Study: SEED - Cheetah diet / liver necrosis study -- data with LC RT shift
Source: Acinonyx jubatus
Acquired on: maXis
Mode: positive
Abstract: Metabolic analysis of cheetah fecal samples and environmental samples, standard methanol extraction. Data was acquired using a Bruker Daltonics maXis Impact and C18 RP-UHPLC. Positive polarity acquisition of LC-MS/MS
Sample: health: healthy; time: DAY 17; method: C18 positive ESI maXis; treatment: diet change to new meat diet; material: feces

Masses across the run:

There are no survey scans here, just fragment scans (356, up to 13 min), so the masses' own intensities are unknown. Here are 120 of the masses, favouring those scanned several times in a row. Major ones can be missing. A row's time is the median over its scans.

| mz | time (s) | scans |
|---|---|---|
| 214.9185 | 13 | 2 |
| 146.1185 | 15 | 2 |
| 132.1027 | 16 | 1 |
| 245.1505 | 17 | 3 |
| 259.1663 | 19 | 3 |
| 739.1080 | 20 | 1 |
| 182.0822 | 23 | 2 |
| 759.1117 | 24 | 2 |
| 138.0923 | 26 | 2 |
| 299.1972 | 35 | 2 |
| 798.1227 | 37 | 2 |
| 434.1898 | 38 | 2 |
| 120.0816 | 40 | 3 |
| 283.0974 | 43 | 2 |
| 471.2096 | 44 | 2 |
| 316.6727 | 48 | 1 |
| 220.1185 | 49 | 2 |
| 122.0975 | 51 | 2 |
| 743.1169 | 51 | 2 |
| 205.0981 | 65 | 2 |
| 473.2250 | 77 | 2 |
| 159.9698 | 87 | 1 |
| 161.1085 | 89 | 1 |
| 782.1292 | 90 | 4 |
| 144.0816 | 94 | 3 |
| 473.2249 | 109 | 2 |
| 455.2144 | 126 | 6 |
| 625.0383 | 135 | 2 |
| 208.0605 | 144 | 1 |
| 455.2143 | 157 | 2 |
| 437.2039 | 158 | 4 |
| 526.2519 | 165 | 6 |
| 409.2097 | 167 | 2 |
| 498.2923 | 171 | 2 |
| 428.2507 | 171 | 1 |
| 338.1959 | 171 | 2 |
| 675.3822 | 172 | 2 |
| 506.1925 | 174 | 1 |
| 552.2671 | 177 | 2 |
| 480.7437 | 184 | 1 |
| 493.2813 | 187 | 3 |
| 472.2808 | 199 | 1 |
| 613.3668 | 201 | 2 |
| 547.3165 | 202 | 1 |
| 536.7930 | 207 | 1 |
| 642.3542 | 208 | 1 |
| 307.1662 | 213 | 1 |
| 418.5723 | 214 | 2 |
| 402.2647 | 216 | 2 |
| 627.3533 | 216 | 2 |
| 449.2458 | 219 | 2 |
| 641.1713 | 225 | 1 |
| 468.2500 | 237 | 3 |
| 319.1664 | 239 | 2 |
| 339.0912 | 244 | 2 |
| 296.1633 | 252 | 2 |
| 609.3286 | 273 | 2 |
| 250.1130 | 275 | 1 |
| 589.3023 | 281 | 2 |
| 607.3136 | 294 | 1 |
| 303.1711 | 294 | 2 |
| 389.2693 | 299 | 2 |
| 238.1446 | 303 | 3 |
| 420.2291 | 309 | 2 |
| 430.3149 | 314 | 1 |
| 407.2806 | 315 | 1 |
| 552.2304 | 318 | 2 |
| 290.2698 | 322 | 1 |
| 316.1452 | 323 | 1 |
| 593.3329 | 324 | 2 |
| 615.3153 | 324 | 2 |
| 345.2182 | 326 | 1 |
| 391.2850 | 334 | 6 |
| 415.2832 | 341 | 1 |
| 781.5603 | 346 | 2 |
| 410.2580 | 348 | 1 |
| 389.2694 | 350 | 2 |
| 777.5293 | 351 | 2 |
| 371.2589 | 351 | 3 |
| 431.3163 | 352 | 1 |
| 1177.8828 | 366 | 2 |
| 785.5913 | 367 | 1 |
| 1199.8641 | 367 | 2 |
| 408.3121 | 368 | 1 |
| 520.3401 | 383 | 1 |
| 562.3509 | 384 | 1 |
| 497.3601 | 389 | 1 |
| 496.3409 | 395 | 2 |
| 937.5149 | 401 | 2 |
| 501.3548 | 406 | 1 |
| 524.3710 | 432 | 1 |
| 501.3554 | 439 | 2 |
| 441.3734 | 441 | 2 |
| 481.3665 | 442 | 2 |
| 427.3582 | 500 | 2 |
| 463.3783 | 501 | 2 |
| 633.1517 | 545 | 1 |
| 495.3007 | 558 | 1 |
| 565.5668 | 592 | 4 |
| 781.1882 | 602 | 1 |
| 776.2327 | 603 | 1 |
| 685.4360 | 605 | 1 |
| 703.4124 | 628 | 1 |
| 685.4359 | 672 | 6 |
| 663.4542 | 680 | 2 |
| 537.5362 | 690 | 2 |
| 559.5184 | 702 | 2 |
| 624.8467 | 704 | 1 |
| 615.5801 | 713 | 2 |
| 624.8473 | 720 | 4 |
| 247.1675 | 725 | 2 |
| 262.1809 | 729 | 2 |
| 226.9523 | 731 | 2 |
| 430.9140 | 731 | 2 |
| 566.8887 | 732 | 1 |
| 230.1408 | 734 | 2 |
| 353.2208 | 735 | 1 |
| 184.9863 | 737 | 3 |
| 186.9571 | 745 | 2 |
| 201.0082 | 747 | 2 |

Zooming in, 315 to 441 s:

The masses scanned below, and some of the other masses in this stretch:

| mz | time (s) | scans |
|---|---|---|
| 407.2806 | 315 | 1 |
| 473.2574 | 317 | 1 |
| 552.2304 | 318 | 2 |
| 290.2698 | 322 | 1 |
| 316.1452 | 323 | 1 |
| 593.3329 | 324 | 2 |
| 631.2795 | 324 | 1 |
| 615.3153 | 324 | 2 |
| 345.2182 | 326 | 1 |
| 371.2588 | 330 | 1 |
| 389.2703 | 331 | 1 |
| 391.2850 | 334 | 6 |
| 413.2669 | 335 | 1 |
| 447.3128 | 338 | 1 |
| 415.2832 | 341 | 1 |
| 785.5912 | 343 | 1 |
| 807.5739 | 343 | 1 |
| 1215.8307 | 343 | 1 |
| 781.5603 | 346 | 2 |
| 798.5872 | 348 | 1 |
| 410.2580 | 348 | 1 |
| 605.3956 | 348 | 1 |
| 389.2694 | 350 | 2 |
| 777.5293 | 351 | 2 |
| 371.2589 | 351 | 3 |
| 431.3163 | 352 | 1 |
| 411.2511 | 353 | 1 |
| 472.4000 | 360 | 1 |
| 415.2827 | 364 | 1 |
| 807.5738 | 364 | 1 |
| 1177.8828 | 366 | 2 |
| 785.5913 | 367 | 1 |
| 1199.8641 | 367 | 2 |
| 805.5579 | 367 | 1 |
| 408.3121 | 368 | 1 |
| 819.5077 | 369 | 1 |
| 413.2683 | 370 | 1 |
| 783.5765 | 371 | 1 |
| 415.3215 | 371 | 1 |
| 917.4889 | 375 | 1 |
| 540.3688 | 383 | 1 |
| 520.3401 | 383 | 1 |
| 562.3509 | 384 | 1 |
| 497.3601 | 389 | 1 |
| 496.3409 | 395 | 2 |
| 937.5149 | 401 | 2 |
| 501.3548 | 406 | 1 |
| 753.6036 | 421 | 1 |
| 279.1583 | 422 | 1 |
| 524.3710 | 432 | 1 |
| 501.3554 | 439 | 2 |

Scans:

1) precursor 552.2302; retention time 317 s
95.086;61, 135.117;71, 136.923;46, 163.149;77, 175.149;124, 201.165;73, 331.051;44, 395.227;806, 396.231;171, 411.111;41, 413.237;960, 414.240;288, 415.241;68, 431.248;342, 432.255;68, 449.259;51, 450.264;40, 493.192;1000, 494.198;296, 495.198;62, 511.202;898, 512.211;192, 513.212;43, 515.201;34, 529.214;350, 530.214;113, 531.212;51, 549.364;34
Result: Small ions: 163.149 C12H19+, 95.086 C7H11+.

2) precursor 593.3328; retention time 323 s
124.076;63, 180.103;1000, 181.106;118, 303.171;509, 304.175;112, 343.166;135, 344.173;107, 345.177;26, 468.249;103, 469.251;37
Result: [M+H]+ of C33H44N4O6; best candidate, uncertain: Urobilinogen, CCC1=C(C)C(Cc2[nH]c(Cc3[nH]c(CC4NC(=O)C(C)=C4CC)c(C)c3CCC(=O)O)c(CCC(=O)O)c2C)NC1=O.
Peaks:
  124.076: C7H10NO+
  180.103: C10H14NO2+
  303.171: C17H23N2O3+
  343.166: C19H23N2O4+
  344.173: C14H24N4O6+•
  468.249: C26H34N3O5+
Chance of each structure for C33H44N4O6 [M+H]+:
  Urobilinogen, CCC1=C(C)C(Cc2[nH]c(Cc3[nH]c(CC4NC(=O)C(C)=C4CC)c(C)c3CCC(=O)O)c(CCC(=O)O)c2C)NC1=O (0.69)
  CCC1=C(C)C(Cc2[nH]c(Cc3[nH]c(CC4NC(=O)C(CC)=C4C)c(C)c3CCC(=O)O)c(CCC(=O)O)c2C)NC1=O (0.06)
  none of these (0.25)

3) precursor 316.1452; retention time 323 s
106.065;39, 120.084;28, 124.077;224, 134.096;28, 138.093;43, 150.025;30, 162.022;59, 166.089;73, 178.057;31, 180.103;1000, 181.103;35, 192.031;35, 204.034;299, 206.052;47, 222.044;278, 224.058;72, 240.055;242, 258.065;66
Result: Reads as calcium adduct ion (CaC13H26NO5+).

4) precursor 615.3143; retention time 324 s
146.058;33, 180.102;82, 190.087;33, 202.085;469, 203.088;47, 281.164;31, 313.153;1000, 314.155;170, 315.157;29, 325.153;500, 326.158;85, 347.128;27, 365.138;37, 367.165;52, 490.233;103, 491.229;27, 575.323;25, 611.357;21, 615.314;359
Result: Elutes with scan 2, and the two masses fit one molecule, C33H44N4O6, as [M+H]+ there and [M+Na]+ here. [M+Na]+ of C33H44N4O6; best candidate, uncertain: Urobilinogen, CCC1=C(C)C(Cc2[nH]c(Cc3[nH]c(CC4NC(=O)C(C)=C4CC)c(C)c3CCC(=O)O)c(CCC(=O)O)c2C)NC1=O. Class: Tetrapyrroles and derivatives.
Peaks:
  202.085: C10H13NNaO2+
  615.314: precursor
Chance of each structure for C33H44N4O6 [M+Na]+:
  Urobilinogen, CCC1=C(C)C(Cc2[nH]c(Cc3[nH]c(CC4NC(=O)C(C)=C4CC)c(C)c3CCC(=O)O)c(CCC(=O)O)c2C)NC1=O (0.55)
  CCC1=C(C)C(Cc2[nH]c(Cc3[nH]c(CC4NC(=O)C(CC)=C4C)c(C)c3CCC(=O)O)c(CCC(=O)O)c2C)NC1=O (0.16)
  none of these (0.29)

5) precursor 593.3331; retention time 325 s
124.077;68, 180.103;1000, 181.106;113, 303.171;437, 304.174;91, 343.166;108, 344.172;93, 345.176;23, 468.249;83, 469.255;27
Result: [M+H]+ of C33H44N4O6; best candidate, uncertain: Urobilinogen, CCC1=C(C)C(Cc2[nH]c(Cc3[nH]c(CC4NC(=O)C(C)=C4CC)c(C)c3CCC(=O)O)c(CCC(=O)O)c2C)NC1=O.
Peaks:
  124.077: C7H10NO+
  180.103: C10H14NO2+
  303.171: C17H23N2O3+
  343.166: C19H23N2O4+
  468.249: C26H34N3O5+
Chance of each structure for C33H44N4O6 [M+H]+:
  Urobilinogen, CCC1=C(C)C(Cc2[nH]c(Cc3[nH]c(CC4NC(=O)C(C)=C4CC)c(C)c3CCC(=O)O)c(CCC(=O)O)c2C)NC1=O (0.69)
  CCC1=C(C)C(Cc2[nH]c(Cc3[nH]c(CC4NC(=O)C(CC)=C4C)c(C)c3CCC(=O)O)c(CCC(=O)O)c2C)NC1=O (0.06)
  none of these (0.25)

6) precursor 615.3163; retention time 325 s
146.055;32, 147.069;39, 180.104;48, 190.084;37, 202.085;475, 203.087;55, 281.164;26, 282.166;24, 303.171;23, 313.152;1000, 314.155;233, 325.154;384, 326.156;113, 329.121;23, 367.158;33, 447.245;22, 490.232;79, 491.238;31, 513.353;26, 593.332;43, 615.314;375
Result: Comes out with scan 2, and the two masses fit one molecule, C33H44N4O6, as [M+H]+ there and [M+Na]+ here. Likely Urobilinogen, CCC1=C(C)C(Cc2[nH]c(Cc3[nH]c(CC4NC(=O)C(C)=C4CC)c(C)c3CCC(=O)O)c(CCC(=O)O)c2C)NC1=O (C33H44N4O6, [M+Na]+). Class: Tetrapyrroles and derivatives.
Peaks:
  202.085: C10H13NNaO2+
  490.232: C26H33N3NaO5+
  615.314: precursor
Chance of each structure for C33H44N4O6 [M+Na]+:
  Urobilinogen, CCC1=C(C)C(Cc2[nH]c(Cc3[nH]c(CC4NC(=O)C(C)=C4CC)c(C)c3CCC(=O)O)c(CCC(=O)O)c2C)NC1=O (0.71)
  CCC1=C(C)C(Cc2[nH]c(Cc3[nH]c(CC4NC(=O)C(CC)=C4C)c(C)c3CCC(=O)O)c(CCC(=O)O)c2C)NC1=O (0.08)
  none of these (0.21)

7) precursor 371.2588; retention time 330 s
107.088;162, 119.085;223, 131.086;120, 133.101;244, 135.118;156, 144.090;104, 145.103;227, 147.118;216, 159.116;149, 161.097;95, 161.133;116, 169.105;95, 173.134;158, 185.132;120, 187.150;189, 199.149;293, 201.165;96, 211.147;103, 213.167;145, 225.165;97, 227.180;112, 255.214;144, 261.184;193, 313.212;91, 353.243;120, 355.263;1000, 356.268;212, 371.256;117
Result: Composition C24H35O3+; not identified further.

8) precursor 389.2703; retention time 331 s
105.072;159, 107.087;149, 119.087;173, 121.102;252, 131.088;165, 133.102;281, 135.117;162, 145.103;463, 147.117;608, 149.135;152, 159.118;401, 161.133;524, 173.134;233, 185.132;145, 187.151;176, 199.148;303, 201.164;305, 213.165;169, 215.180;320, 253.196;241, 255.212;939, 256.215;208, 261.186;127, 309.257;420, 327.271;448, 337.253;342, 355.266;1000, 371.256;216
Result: Composition C24H37O4+; not identified further. Class: Steroids and steroid derivatives.
Peaks:
  119.087: C9H11+
  121.102: C9H13+
  133.102: C10H13+
  135.117: C10H15+
  145.103: C11H13+
  147.117: C11H15+
  159.118: C12H15+
  161.133: C12H17+
  173.134: C13H17+
  199.148: C15H19+
  201.164: C15H21+
  213.165: C16H21+
  215.180: C16H23+
  253.196: C19H25+
  255.212: C19H27+
  261.186: C17H25O2+
  327.271: C23H35O+
Chance of each structure:
  3,12-Diketocholanic acid, CC(CCC(=O)O)C1CCC2C3CCC4CC(=O)CCC4(C)C3CC(=O)C12C as [M+H]+ (0.06)
  3-alpha-7-beta-12-keto, CC(CCC(=O)O)C1CCC2C3C(O)CC4CC(O)CCC4(C)C3CC(=O)C12C as [M+H-H2O]+ (0.05)
  none of these (0.89)

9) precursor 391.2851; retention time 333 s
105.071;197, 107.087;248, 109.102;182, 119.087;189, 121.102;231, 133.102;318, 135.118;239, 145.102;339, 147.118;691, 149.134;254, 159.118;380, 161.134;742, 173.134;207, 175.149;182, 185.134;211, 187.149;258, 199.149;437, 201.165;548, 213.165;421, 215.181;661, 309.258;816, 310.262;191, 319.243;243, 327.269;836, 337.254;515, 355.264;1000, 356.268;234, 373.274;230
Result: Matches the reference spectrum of 12-Ketolithocholic acid. Formula C24H38O4, ion [M+H]+, structure CC(CCC(=O)O)C1CCC2C3CCC4CC(O)CCC4(C)C3CC(=O)C12C. Belongs to Lipids and lipid-like molecules / Steroids and steroid derivatives.
Peaks:
  105.071: C8H9+
  107.087: C8H11+
  109.102: C8H13+
  119.087: C9H11+
  121.102: C9H13+
  133.102: C10H13+
  135.118: C10H15+
  145.102: C11H13+
  147.118: C11H15+
  149.134: C11H17+
  159.118: C12H15+
  161.134: C12H17+
  173.134: C13H17+
  175.149: C13H19+
  185.134: C14H17+
  187.149: C14H19+
  199.149: C15H19+
  201.165: C15H21+
  213.165: C16H21+
  215.181: C16H23+
  309.258: C23H33+
  319.243: C24H31+
  327.269: C23H35O+
  337.254: C24H33O+
  355.264: C24H35O2+
  373.274: C24H37O3+

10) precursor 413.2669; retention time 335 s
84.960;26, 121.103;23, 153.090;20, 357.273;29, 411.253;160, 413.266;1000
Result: Appears at about the same time as scan 9, and the two masses fit one molecule, C24H38O4, as [M+H]+ there and [M+Na]+ here. The ion is then C24H38NaO4+.

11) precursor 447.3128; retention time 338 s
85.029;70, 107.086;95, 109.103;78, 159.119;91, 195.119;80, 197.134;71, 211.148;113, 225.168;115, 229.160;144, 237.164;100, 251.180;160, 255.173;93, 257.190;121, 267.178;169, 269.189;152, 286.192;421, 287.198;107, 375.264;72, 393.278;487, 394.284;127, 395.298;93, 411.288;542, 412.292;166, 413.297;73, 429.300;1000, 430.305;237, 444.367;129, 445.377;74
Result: Best ion formula, uncertain: C27H43O5+. Another ion of the same compound would help confirm this.

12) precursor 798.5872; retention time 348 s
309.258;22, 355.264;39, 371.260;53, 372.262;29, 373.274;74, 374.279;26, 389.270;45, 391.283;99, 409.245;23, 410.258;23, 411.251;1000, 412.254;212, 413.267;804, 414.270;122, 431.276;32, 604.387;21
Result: Best ion formula, uncertain: C48H80NO8+. Another ion of the same compound would help confirm this.

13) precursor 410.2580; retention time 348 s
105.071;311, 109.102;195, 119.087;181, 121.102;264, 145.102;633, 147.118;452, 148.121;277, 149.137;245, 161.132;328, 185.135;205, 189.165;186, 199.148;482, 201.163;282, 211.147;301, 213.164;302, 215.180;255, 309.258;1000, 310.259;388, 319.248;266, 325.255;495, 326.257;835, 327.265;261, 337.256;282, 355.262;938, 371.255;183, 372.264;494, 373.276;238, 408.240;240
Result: Small ions: 147.118 C11H15+, 145.102 C11H13+, 121.102 C9H13+, 119.087 C9H11+, 109.102 C8H13+, 105.071 C8H9+.

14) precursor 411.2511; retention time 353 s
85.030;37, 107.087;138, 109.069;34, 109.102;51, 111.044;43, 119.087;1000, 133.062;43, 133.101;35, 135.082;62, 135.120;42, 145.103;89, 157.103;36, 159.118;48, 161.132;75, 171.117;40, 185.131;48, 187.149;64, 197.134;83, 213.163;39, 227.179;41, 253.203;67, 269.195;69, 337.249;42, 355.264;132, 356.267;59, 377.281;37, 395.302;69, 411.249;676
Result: Small ions: 145.103 C11H13+, 135.082 C9H11O+, 119.087 C9H11+, 109.102 C8H13+, 107.087 C8H11+.

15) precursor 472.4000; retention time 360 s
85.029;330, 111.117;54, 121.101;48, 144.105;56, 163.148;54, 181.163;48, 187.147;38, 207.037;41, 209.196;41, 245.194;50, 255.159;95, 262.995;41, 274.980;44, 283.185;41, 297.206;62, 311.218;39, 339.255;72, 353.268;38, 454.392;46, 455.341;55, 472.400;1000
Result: Best ion formula, uncertain: C27H54NO5+.

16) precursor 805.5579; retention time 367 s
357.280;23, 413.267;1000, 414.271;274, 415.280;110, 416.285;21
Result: Tentatively CC(CCC(=O)O)C1CCC2C3C(O)CC4CC(OC(=O)CCC(C)C5CCC6C7C(O)CC8CC(O)CCC8(C)C7CC(O)C56C)CCC4(C)C3CCC12C or a related isomer (C48H78O8, [M+Na]+). Another ion of the same compound would help confirm this.
Peaks:
  413.267: C24H38NaO4+

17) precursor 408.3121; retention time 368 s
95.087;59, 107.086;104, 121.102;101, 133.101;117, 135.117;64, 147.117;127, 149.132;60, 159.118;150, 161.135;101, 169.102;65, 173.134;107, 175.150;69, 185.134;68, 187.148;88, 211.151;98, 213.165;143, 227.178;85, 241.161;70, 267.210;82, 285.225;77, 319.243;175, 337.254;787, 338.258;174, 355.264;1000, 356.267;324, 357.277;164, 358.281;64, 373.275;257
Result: Tentatively 7alpha-hydroxy-3-oxo-5beta-cholan-24-oate, CC(CCC(=O)O)C1CCC2C3C(O)CC4CC(=O)CCC4(C)C3CCC12C or a related isomer (C24H38O4, [M+NH4]+).
Peaks:
  95.087: C7H11+
  107.086: C8H11+
  121.102: C9H13+
  133.101: C10H13+
  135.117: C10H15+
  147.117: C11H15+
  159.118: C12H15+
  169.102: C13H13+
  173.134: C13H17+
  175.150: C13H19+
  185.134: C14H17+
  187.148: C14H19+
  213.165: C16H21+
  319.243: C24H31+
  337.254: C24H33O+
  355.264: C24H35O2+
  373.275: C24H37O3+
Chance of each structure for C24H38O4 [M+NH4]+:
  7alpha-hydroxy-3-oxo-5beta-cholan-24-oate, CC(CCC(=O)O)C1CCC2C3C(O)CC4CC(=O)CCC4(C)C3CCC12C (0.40)
  12alpha-hydroxy-3-oxo-5beta-cholan-24-oate, CC(CCC(=O)O)C1CCC2C3CCC4CC(=O)CCC4(C)C3CC(O)C12C (0.24)
  3beta-Hydroxy-11-oxo-5beta-cholan-24-oic Acid, CC(CCC(=O)O)C1CCC2C3CCC4CC(O)CCC4(C)C3C(=O)CC12C (0.06)
  CC(CCC(=O)O)C1CCC2C3CC(=O)C4CC(O)CCC4(C)C3CCC12C (0.05)
  none of these (0.25)

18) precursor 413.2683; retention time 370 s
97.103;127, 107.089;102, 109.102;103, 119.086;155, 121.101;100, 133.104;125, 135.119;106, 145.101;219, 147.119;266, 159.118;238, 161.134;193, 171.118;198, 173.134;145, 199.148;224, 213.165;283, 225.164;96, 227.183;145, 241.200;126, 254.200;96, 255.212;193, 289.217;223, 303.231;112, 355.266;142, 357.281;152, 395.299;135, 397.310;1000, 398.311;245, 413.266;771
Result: Appears at about the same time as scan 17, and the two masses fit one molecule, C24H38O4, as [M+NH4]+ there and [M+Na]+ here. The ion is then C24H38NaO4+.
Peaks:
  109.102: C8H13+
  119.086: C9H11+
  121.101: C9H13+
  145.101: C11H13+
  159.118: C12H15+
  161.134: C12H17+
  171.118: C13H15+
  173.134: C13H17+
  199.148: C15H19+
  213.165: C16H21+
  255.212: C19H27+
  303.231: C18H32NaO2+
  355.266: C24H35O2+
  413.266: precursor
Chance of each structure for C24H38O4 [M+Na]+:
  Apocholic acid, CC(CCC(=O)O)C1CCC2=C3CCC4CC(O)CCC4(C)C3CC(O)C21C (0.29)
  7alpha,12alpha-Dihydroxy-5beta-chol-2-en-24-oic Acid, CC(CCC(=O)O)C1CCC2C3C(O)CC4CC=CCC4(C)C3CC(O)C12C (0.05)
  none of these (0.66)

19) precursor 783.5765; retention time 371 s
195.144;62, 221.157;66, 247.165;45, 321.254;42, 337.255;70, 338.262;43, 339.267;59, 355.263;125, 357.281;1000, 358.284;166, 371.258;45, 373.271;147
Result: Elutes with scan 16, and together they fit one molecule, C48H78O8, as [M+Na]+ there and [M+H]+ here. Tentatively CC(CCC(=O)O)C1CCC2C3C(O)CC4CC(OC(=O)CCC(C)C5CCC6C7C(O)CC8CC(O)CCC8(C)C7CC(O)C56C)CCC4(C)C3CCC12C or a related isomer (C48H78O8, [M+H]+).
Peaks:
  337.255: C24H33O+
  355.263: C24H35O2+
  357.281: C24H37O2+
  371.258: C24H35O3+
Chance of each structure for C48H78O8 [M+H]+:
  CC(CCC(=O)O)C1CCC2C3C(O)CC4CC(OC(=O)CCC(C)C5CCC6C7C(O)CC8CC(O)CCC8(C)C7CC(O)C56C)CCC4(C)C3CCC12C (0.38)
  CC(CCC(=O)OC1CCC2(C)C(C1)CC(O)C1C2CC(O)C2(C)C(C(C)CCC(=O)O)CCC12)C1CCC2C3CCC4CC(O)CCC4(C)C3CC(O)C12C (0.10)
  CC(CCC(=O)OC1CCC2(C)C(C1)CC(O)C1C2CC(O)C2(C)C(C(C)CCC(=O)O)CCC12)C1CCC2C3C(O)CC4CC(O)CCC4(C)C3CCC12C (0.07)
  none of these (0.45)

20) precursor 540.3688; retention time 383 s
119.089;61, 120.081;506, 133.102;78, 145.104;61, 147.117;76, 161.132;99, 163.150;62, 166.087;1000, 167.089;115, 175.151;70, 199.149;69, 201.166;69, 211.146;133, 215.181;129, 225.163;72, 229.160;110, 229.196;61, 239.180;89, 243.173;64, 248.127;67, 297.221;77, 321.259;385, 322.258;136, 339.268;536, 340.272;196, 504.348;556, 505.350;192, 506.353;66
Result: Likely Phe-DCA, CC(CCC(=O)NC(Cc1ccccc1)C(=O)O)C1CCC2C3CCC4CC(O)CCC4(C)C3CC(O)C12C (C33H49NO5, [M+H]+). Class: Steroids and steroid derivatives.
Peaks:
  120.081: C8H10N+ phenylalanine immonium
  133.102: C10H13+
  147.117: C11H15+
  163.150: C12H19+
  166.087: C9H12NO2+ from *NC(Cc1ccccc1)C(=O)O
  199.149: C15H19+
  201.166: C15H21+
  215.181: C16H23+
  229.160: C16H21O+
  229.196: C17H25+
  239.180: C18H23+
  297.221: C21H29O+
  321.259: C24H33+
  339.268: C24H35O+
  504.348: C33H46NO3+
Chance of each structure for C33H49NO5 [M+H]+:
  Phe-DCA, CC(CCC(=O)NC(Cc1ccccc1)C(=O)O)C1CCC2C3CCC4CC(O)CCC4(C)C3CC(O)C12C (0.72)
  Phenylalanine conjugated chenodeoxycholic acid, CC(CCC(=O)NC(Cc1ccccc1)C(=O)O)C1CCC2C3C(O)CC4CC(O)CCC4(C)C3CCC12C (0.04)
  none of these (0.24)

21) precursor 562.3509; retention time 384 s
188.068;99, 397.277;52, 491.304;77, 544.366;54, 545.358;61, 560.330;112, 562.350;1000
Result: Comes out with scan 20, and the two masses fit one molecule, C33H49NO5, as [M+H]+ there and [M+Na]+ here. That would make the ion C33H49NNaO5+.
Peaks:
  188.068: C9H11NNaO2+
  397.277: C26H37O3+
  562.350: precursor

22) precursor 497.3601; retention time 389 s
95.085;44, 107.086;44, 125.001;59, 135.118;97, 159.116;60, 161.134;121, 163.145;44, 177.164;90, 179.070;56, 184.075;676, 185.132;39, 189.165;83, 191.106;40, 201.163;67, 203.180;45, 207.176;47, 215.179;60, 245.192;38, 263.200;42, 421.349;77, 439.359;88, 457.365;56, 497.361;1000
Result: Small ions: 163.145 C7H19N2O2+, 161.134 C12H17+, 135.118 C10H15+, 107.086 C8H11+. Candidate ion formulas, none certain: C30H50NaO4+ 0.19.

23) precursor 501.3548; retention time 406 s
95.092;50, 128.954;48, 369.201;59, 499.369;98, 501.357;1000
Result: Composition C29H50NaO5+; not identified further. Another ion of the same compound would help confirm this.

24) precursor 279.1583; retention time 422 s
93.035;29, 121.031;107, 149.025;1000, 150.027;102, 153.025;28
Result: Likely formula C16H22O4 ([M+H]+, ion C16H23O4+). Class: Benzene and substituted derivatives.
Peaks:
  149.025: C8H5O3+

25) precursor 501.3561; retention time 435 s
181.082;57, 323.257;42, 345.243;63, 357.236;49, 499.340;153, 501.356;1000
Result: Composition C29H50NaO5+; not identified further. Another ion of the same compound would help confirm this.

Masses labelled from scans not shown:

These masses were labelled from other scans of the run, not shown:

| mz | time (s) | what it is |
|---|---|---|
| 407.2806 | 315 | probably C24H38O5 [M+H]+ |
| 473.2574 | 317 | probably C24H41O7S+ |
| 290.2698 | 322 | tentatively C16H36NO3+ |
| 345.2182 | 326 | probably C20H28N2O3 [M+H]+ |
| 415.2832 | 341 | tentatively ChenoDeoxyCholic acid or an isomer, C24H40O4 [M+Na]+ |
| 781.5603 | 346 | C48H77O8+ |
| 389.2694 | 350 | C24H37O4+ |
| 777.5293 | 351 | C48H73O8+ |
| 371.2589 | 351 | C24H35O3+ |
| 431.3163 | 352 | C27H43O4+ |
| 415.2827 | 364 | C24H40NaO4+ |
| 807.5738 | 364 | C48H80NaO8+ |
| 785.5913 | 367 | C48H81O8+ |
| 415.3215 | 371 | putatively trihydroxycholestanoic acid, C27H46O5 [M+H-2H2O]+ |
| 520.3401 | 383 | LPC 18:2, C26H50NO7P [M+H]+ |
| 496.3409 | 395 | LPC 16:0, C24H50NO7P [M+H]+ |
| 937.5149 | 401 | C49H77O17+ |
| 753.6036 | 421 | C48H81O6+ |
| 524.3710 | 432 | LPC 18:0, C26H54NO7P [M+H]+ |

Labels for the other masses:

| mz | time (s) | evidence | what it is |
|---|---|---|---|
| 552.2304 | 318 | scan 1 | no label |
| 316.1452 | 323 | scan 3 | probably a calcium adduct ion |
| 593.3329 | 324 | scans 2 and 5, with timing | probably [M+H]+ of the molecule that gives 615.3153 (likely Urobilinogen) |
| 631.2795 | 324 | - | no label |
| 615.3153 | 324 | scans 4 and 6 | likely Urobilinogen, C33H44N4O6 [M+Na]+ |
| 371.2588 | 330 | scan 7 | probably C24H35O3+ |
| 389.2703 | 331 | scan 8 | C24H37O4+ |
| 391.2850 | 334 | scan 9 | putatively 12-Ketolithocholic acid, C24H38O4 [M+H]+ |
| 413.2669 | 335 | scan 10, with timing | probably [M+Na]+ of the molecule that gives 391.2850 (putatively 12-Ketolithocholic acid) |
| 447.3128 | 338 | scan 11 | tentatively C27H43O5+ |
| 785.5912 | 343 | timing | probably [2M+H]+ of the molecule that gives 415.2832 (tentatively ChenoDeoxyCholic acid or an isomer) |
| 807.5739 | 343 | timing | probably [2M+Na]+ of the molecule that gives 415.2832 (tentatively ChenoDeoxyCholic acid or an isomer) |
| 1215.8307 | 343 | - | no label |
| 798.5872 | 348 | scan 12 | tentatively C48H80NO8+ |
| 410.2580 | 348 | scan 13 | no label |
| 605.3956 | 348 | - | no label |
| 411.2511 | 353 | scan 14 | no label |
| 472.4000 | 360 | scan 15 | tentatively C27H54NO5+ |
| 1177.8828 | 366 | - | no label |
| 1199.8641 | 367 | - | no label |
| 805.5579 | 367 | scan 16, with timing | probably [M+Na]+ of the molecule that gives 783.5765 (C48H78O8) |
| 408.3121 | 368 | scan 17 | tentatively 7alpha-hydroxy-3-oxo-5beta-cholan-24-oate or an isomer, C24H38O4 [M+NH4]+ |
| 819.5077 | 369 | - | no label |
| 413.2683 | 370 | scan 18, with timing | probably [M+Na]+ of the molecule that gives 408.3121 (tentatively 7alpha-hydroxy-3-oxo-5beta-cholan-24-oate or an isomer) |
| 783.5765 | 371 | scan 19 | tentatively CC(CCC(=O)O)C1CCC2C3C(O)CC4CC(OC(=O)CCC(C)C5CCC6C7C(O)CC8CC(O)CCC8(C)C7CC(O)C56C)CCC4(C)C3CCC12C or an isomer, C48H78O8 [M+H]+ |
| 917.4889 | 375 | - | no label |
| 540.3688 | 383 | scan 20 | likely Phe-DCA, C33H49NO5 [M+H]+ |
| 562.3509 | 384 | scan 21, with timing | probably [M+Na]+ of the molecule that gives 540.3688 (likely Phe-DCA) |
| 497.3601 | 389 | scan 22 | no label |
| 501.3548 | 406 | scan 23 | probably C29H50NaO5+ |
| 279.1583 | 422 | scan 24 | probably C16H22O4 [M+H]+ |
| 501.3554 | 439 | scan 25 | probably C29H50NaO5+ |

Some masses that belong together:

- At 324 s, 2 masses probably come from one molecule, likely Urobilinogen (C33H44N4O6): 615.3153 [M+Na]+ and 593.3329 [M+H]+.
- At 334 s, 2 masses probably come from one molecule, putatively 12-Ketolithocholic acid (C24H38O4): 391.2850 [M+H]+ and 413.2669 [M+Na]+.
- At 341 s, 3 masses probably come from one molecule, tentatively ChenoDeoxyCholic acid or an isomer (C24H40O4): 415.2832 [M+Na]+, 785.5912 [2M+H]+ and 807.5739 [2M+Na]+.
- At 368 s, 2 masses probably come from one molecule, tentatively 7alpha-hydroxy-3-oxo-5beta-cholan-24-oate or an isomer (C24H38O4): 408.3121 [M+NH4]+ and 413.2683 [M+Na]+.
- At 371 s, 2 masses probably come from one molecule, tentatively CC(CCC(=O)O)C1CCC2C3C(O)CC4CC(OC(=O)CCC(C)C5CCC6C7C(O)CC8CC(O)CCC8(C)C7CC(O)C56C)CCC4(C)C3CCC12C or an isomer (C48H78O8): 783.5765 [M+H]+ and 805.5579 [M+Na]+.
- At 383 s, 2 masses probably come from one molecule, likely Phe-DCA (C33H49NO5): 540.3688 [M+H]+ and 562.3509 [M+Na]+.